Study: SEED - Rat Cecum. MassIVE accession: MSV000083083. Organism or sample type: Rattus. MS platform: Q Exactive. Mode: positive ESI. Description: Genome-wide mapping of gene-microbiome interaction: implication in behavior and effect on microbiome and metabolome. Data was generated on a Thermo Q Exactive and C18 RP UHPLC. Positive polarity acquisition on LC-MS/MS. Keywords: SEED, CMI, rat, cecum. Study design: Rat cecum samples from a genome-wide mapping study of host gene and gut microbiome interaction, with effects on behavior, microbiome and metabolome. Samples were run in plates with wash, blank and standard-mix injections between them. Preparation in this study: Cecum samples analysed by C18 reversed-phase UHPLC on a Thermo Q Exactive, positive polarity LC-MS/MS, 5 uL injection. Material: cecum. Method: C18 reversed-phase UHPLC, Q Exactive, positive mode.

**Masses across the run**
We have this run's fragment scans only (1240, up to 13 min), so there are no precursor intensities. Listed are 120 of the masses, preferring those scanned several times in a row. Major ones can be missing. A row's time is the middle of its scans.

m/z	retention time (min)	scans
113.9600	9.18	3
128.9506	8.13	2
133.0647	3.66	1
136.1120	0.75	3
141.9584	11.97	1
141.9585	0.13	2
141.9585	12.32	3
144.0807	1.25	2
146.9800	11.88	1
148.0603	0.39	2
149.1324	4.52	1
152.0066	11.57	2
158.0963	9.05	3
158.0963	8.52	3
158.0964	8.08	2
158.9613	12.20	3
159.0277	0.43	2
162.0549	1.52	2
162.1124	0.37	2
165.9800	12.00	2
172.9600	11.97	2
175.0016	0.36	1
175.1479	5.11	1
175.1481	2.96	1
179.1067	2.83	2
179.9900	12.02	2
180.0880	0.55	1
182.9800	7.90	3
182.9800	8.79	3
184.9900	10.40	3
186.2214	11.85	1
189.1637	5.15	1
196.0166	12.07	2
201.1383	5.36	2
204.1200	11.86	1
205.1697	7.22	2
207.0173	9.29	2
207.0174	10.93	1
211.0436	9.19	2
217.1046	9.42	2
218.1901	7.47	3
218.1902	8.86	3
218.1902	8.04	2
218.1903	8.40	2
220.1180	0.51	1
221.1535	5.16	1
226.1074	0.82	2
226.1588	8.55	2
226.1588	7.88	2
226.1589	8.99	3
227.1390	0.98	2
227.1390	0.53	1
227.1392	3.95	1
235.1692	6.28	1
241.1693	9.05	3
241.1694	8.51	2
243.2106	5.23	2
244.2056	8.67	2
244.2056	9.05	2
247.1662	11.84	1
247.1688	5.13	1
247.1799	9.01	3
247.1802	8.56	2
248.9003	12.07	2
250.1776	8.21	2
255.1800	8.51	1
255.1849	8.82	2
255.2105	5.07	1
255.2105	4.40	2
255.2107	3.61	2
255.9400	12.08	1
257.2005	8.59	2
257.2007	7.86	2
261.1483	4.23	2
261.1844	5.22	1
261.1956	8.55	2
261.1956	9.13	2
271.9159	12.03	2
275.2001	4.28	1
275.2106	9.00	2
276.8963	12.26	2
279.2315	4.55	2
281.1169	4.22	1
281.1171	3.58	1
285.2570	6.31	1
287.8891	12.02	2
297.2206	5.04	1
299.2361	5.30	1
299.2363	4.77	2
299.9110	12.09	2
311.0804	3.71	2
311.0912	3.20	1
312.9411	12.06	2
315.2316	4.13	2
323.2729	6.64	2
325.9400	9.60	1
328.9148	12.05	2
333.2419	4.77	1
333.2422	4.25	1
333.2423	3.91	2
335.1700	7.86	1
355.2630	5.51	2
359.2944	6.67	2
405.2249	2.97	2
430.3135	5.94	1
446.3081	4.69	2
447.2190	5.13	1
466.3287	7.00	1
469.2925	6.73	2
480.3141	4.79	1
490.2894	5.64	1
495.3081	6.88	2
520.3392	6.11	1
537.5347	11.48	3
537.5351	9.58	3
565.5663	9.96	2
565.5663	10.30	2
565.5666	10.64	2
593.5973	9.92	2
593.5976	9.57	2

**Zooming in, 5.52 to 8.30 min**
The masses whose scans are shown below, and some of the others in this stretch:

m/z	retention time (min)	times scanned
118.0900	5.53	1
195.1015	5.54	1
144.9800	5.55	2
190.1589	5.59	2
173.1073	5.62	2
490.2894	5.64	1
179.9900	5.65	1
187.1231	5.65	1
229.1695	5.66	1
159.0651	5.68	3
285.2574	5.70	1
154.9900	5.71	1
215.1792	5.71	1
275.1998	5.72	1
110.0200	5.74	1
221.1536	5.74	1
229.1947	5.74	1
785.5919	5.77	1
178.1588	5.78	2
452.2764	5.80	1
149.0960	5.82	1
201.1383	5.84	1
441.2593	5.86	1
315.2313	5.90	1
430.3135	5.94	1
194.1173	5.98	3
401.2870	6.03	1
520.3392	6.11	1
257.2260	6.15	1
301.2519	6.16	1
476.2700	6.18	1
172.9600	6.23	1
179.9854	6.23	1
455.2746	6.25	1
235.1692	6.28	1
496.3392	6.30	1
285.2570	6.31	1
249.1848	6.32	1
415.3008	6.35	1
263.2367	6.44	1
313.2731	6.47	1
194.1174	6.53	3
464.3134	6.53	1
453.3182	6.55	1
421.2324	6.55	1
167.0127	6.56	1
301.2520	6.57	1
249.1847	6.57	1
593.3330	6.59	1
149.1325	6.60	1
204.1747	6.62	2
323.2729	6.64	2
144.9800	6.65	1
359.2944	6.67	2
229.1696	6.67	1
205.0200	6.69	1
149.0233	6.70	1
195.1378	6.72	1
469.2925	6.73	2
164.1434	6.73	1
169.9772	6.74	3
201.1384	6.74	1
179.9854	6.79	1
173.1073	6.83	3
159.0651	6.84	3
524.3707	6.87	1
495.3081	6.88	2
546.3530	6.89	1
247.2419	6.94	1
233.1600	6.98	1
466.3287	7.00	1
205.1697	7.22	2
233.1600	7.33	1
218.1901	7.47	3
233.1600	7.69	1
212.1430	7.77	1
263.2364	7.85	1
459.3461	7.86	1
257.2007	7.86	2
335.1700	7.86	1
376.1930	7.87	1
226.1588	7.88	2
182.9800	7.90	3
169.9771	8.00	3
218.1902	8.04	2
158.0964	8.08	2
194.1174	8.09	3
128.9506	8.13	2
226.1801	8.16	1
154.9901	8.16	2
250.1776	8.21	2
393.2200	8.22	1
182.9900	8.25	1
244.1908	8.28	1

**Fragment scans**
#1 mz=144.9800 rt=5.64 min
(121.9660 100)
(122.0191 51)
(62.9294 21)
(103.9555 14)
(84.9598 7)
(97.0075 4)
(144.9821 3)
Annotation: Reads as inorganic or metal-containing ion. Confidence 0.80.

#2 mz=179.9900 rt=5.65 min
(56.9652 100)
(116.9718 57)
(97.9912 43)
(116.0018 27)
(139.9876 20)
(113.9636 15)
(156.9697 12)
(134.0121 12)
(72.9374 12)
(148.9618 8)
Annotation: Reads as inorganic or metal-containing ion. Confidence 0.80.

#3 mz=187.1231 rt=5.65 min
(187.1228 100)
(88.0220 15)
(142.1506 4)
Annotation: Tentative composition C12H15N2+. This scan alone may not settle the call.

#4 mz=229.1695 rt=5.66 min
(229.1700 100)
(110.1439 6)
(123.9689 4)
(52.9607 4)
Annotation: Tentative composition C15H21N2+. This scan alone may not settle the call.

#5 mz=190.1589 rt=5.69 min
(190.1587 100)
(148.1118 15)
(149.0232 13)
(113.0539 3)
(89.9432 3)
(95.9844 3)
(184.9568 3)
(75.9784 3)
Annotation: Precursor loses C3H6 to 148.1118. Ion formula C13H20N+; adduct and structure open. This scan alone may not settle the call.

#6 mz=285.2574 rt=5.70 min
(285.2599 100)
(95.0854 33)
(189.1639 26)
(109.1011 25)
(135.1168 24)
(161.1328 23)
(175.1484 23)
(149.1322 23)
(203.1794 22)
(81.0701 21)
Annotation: Candidate ion formulas, none certain: C21H33+ 0.87. Assuming C21H33+: fragments: 189.1639 C14H21+, 175.1484 C13H19+, 161.1328 C12H17+, 135.1168 C10H15+, 109.1011 C8H13+, 95.0854 C7H11+.

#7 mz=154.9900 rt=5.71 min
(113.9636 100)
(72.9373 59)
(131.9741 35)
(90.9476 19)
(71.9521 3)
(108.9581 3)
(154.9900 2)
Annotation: Reads as inorganic or metal-containing ion. Confidence 0.80.

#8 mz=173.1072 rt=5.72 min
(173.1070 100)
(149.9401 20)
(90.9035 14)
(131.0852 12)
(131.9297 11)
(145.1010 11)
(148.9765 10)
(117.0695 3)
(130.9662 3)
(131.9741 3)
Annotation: Reads as inorganic or metal-containing ion. This scan alone may not settle the call. Confidence 0.78.

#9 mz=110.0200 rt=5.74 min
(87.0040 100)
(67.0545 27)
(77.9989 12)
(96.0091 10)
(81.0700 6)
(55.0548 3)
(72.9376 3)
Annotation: Unassigned.

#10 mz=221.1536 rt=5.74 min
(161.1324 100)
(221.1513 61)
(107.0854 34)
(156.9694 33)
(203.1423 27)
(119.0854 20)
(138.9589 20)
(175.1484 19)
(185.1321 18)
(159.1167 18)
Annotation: Precursor loses H2O to 203.1423, 2 H2O to 185.1321, CH2O2 to 175.1484, C2H4O2 to 161.1324. Low-mass fragments fit 161.1324 C12H17+, 159.1167 C12H15+, 119.0854 C9H11+, 107.0854 C8H11+.

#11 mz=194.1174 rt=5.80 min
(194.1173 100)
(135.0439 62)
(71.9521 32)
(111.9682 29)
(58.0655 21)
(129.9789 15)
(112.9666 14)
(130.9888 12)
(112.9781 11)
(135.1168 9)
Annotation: Precursor loses C3H9N to 135.0439. Likely formula C11H16NO2 ([M]+, ion C11H16NO2+).

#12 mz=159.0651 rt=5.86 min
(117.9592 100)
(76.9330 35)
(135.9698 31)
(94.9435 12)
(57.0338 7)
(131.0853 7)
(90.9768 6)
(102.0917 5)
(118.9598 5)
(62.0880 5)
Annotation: Reads as inorganic or metal-containing ion. Confidence 0.80.

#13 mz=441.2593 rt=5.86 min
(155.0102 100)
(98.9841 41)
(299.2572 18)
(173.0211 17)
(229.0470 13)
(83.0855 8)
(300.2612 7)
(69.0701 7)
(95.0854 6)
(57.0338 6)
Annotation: A weak lead: LPG O-14:1, C20H41O8P, [M+H]+. Confidence 0.63.

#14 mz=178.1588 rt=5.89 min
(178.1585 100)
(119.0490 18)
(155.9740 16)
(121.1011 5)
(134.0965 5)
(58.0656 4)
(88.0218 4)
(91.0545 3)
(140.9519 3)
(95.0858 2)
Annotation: Tentative composition C12H20N+.

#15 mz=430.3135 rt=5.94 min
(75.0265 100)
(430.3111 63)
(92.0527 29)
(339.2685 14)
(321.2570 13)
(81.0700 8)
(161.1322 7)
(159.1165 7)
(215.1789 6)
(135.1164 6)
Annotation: Likely formula C27H47NO3S ([M+H-2H2O]+, ion C27H44NOS+). Confidence 0.79.
Structure candidates for C27H47NO3S [M+H-2H2O]+, most likely first:
  CSCCNC(=O)CCC(C)C1CCC2C3C(O)CC4CC(O)CCC4(C)C3CCC12C 0.24
  CSCCNC(=O)CCC(C)C1CCC2C3CC(O)C4CC(O)CCC4(C)C3CCC12C (in silico) 0.11
  CSCCNC(=O)CCC(C)C1CCC2C3CCC4CC(O)CCC4(C)C3CC(O)C12C 0.04
  not listed 0.61

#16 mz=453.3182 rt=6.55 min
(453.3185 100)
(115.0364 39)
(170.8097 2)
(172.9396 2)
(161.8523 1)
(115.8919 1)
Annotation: Likely formula C24H46O6 ([M+Na]+, ion C24H46NaO6+). Confidence 0.71.

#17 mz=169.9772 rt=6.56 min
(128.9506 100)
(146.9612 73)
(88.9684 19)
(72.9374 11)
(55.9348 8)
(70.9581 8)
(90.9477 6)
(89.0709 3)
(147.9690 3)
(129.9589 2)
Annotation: Reads as inorganic or metal-containing ion. Confidence 0.80.

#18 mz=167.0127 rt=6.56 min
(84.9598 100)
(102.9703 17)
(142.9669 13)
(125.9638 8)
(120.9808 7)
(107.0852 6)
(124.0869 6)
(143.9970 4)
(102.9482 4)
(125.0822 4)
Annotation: Reads as inorganic or metal-containing ion. Confidence 0.80.

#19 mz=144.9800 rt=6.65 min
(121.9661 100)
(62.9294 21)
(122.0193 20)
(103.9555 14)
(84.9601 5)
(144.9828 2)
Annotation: Reads as inorganic or metal-containing ion. Confidence 0.80.

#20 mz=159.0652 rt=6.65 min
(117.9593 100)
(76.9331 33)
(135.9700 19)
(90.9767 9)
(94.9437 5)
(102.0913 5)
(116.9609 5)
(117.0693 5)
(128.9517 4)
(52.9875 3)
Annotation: Reads as inorganic or metal-containing ion. Confidence 0.80.

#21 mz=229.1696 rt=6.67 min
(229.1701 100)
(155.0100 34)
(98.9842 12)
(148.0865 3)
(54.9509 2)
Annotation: Tentative composition C15H21N2+. This scan alone may not settle the call.

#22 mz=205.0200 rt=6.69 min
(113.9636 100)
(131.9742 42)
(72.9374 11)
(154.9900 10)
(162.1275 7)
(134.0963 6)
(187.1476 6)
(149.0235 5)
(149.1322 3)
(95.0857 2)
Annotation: Reads as inorganic or metal-containing ion. Confidence 0.80.

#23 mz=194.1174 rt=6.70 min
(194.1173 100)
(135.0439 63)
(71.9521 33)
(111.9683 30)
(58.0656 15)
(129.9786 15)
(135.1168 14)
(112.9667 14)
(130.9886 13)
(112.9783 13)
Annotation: Precursor loses C3H9N to 135.0439. Likely formula C11H16NO2 ([M]+, ion C11H16NO2+).

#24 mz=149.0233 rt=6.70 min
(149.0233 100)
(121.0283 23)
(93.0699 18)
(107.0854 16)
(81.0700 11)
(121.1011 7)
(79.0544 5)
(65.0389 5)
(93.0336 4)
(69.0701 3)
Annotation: Precursor loses CO to 121.0283. Ion formula C8H5O3+; adduct and structure open.

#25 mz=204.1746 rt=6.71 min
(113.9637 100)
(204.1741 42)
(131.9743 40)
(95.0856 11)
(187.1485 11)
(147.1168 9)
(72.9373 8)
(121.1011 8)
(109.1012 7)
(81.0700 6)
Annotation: Precursor loses NH3 to 187.1485. Ion formula C14H22N+; adduct and structure open. This ion alone may not settle the call. Much of the strong signal is not assigned to this ion.

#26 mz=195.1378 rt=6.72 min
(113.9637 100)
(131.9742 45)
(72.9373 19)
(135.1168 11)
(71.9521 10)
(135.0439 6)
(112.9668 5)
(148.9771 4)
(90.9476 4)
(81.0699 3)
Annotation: Precursor loses C2H4O2 to 135.1168. Likely formula C12H18O2 ([M+H]+, ion C12H19O2+). Much of the strong signal is not assigned to this ion.

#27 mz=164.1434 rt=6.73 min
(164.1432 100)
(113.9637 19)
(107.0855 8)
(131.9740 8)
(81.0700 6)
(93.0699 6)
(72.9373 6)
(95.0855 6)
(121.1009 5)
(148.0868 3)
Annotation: Reads as inorganic or metal-containing ion. This scan alone may not settle the call. Confidence 0.78.

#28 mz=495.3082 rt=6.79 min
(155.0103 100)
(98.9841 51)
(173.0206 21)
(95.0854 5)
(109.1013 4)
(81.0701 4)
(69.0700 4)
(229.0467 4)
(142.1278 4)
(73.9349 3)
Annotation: Likely formula C24H47O8P ([M+H]+, ion C24H48O8P+). Confidence 0.99. Class: Glycerophospholipids.

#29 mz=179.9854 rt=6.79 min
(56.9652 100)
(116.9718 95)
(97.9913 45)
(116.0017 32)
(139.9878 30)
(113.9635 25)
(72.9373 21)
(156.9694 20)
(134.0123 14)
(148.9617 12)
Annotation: Reads as inorganic or metal-containing ion. Confidence 0.80.

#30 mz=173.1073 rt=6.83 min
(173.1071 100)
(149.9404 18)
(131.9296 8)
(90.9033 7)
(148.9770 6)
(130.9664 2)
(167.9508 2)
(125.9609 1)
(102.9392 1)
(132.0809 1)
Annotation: Reads as inorganic or metal-containing ion. Confidence 0.80.

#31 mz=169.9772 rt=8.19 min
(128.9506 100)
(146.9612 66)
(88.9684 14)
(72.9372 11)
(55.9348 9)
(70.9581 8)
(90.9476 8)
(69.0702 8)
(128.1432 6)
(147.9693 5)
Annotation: Reads as inorganic or metal-containing ion. Confidence 0.80.

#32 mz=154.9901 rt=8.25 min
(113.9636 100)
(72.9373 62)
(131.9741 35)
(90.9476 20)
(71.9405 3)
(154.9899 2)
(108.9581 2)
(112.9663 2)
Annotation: Reads as inorganic or metal-containing ion. Confidence 0.80.

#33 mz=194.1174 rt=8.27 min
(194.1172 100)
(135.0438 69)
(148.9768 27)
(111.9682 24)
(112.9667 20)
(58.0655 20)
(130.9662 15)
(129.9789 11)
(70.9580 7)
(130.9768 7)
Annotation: Precursor loses C3H9N to 135.0438. Likely formula C11H16NO2 ([M]+, ion C11H16NO2+).

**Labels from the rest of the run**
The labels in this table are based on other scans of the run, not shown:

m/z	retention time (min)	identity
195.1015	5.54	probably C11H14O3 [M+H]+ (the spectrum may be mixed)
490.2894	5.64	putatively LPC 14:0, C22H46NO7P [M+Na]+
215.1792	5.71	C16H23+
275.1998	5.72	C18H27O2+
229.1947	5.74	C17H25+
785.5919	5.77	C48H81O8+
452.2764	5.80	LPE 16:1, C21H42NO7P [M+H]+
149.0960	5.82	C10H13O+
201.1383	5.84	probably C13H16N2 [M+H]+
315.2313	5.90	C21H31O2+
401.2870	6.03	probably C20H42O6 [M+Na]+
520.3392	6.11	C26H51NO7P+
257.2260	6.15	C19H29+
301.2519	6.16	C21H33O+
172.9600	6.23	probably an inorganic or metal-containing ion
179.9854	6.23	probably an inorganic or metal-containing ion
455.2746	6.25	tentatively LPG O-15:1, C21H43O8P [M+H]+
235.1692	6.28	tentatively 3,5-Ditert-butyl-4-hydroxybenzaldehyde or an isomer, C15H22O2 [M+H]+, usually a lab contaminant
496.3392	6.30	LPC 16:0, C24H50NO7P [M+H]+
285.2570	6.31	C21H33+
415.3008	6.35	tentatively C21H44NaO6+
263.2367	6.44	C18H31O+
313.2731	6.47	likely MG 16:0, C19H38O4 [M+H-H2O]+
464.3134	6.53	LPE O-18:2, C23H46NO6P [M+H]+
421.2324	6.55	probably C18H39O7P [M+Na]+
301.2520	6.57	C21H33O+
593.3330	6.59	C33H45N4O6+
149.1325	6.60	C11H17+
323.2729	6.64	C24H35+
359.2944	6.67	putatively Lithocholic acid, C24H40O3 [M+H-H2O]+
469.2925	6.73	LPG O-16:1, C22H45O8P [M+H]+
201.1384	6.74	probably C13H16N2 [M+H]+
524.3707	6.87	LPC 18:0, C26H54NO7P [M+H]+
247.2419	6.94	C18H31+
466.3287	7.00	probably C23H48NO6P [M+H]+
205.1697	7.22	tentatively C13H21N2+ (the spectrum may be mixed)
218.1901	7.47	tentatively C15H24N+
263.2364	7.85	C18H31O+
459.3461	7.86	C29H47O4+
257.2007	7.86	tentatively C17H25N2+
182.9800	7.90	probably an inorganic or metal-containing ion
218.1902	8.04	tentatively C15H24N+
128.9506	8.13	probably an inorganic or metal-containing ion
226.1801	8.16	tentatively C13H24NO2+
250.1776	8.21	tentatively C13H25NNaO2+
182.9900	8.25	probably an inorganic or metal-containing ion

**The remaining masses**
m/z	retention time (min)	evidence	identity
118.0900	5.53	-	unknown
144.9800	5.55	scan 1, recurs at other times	probably an inorganic or metal-containing ion (perhaps background, or a peak's tail)
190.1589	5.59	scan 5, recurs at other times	probably C13H20N+ (perhaps background, or a peak's tail)
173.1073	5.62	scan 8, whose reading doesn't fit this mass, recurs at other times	unknown (perhaps background, or a peak's tail)
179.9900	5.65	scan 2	probably an inorganic or metal-containing ion
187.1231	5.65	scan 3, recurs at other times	tentatively C12H15N2+ (perhaps background, or a peak's tail)
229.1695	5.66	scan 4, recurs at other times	tentatively C15H21N2+ (perhaps background, or a peak's tail)
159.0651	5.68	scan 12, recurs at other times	probably an inorganic or metal-containing ion (perhaps background, or a peak's tail)
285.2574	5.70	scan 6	unknown
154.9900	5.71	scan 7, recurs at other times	probably an inorganic or metal-containing ion (perhaps background, or a peak's tail)
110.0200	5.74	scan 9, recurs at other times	unknown (perhaps background, or a peak's tail)
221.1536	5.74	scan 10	unknown
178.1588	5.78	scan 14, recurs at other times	tentatively C12H20N+ (perhaps background, or a peak's tail)
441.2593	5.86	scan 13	tentatively LPG O-14:1, C20H41O8P [M+H]+
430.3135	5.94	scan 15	probably C27H47NO3S [M+H-2H2O]+
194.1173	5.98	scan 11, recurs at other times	probably C11H16NO2 [M]+ (perhaps background, or a peak's tail)
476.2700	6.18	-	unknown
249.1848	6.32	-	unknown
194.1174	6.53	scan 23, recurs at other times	probably C11H16NO2 [M]+ (perhaps background, or a peak's tail)
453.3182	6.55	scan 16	probably C24H46O6 [M+Na]+
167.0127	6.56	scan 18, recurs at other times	probably an inorganic or metal-containing ion (perhaps background, or a peak's tail)
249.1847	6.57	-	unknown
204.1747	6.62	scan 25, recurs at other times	probably C14H22N+ (the spectrum may be mixed) (perhaps background, or a peak's tail)
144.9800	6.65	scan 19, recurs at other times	probably an inorganic or metal-containing ion (perhaps background, or a peak's tail)
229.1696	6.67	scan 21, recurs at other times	tentatively C15H21N2+ (perhaps background, or a peak's tail)
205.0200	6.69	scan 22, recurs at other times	probably an inorganic or metal-containing ion (perhaps background, or a peak's tail)
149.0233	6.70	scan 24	probably C8H5O3+
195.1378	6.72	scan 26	probably C12H18O2 [M+H]+ (the spectrum may be mixed)
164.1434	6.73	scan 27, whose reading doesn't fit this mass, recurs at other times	unknown (perhaps background, or a peak's tail)
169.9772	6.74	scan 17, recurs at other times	probably an inorganic or metal-containing ion (perhaps background, or a peak's tail)
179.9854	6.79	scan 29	probably an inorganic or metal-containing ion
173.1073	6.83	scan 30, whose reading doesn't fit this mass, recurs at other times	unknown (perhaps background, or a peak's tail)
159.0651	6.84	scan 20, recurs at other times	probably an inorganic or metal-containing ion (perhaps background, or a peak's tail)
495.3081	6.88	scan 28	probably C24H47O8P [M+H]+
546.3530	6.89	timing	probably [M+Na]+ of the molecule that gives 524.3707 (LPC 18:0)
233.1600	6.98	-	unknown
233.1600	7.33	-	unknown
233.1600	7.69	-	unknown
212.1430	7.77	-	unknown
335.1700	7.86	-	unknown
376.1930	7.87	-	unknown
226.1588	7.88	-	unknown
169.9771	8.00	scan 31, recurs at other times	probably an inorganic or metal-containing ion (perhaps background, or a peak's tail)
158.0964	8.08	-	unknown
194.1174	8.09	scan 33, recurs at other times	probably C11H16NO2 [M]+ (perhaps background, or a peak's tail)
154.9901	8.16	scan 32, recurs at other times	probably an inorganic or metal-containing ion (perhaps background, or a peak's tail)
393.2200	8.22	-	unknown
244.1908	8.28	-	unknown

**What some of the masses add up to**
- At 6.87 min, 2 masses probably come from one molecule, LPC 18:0 (C26H54NO7P): 524.3707 [M+H]+ and 546.3530 [M+Na]+.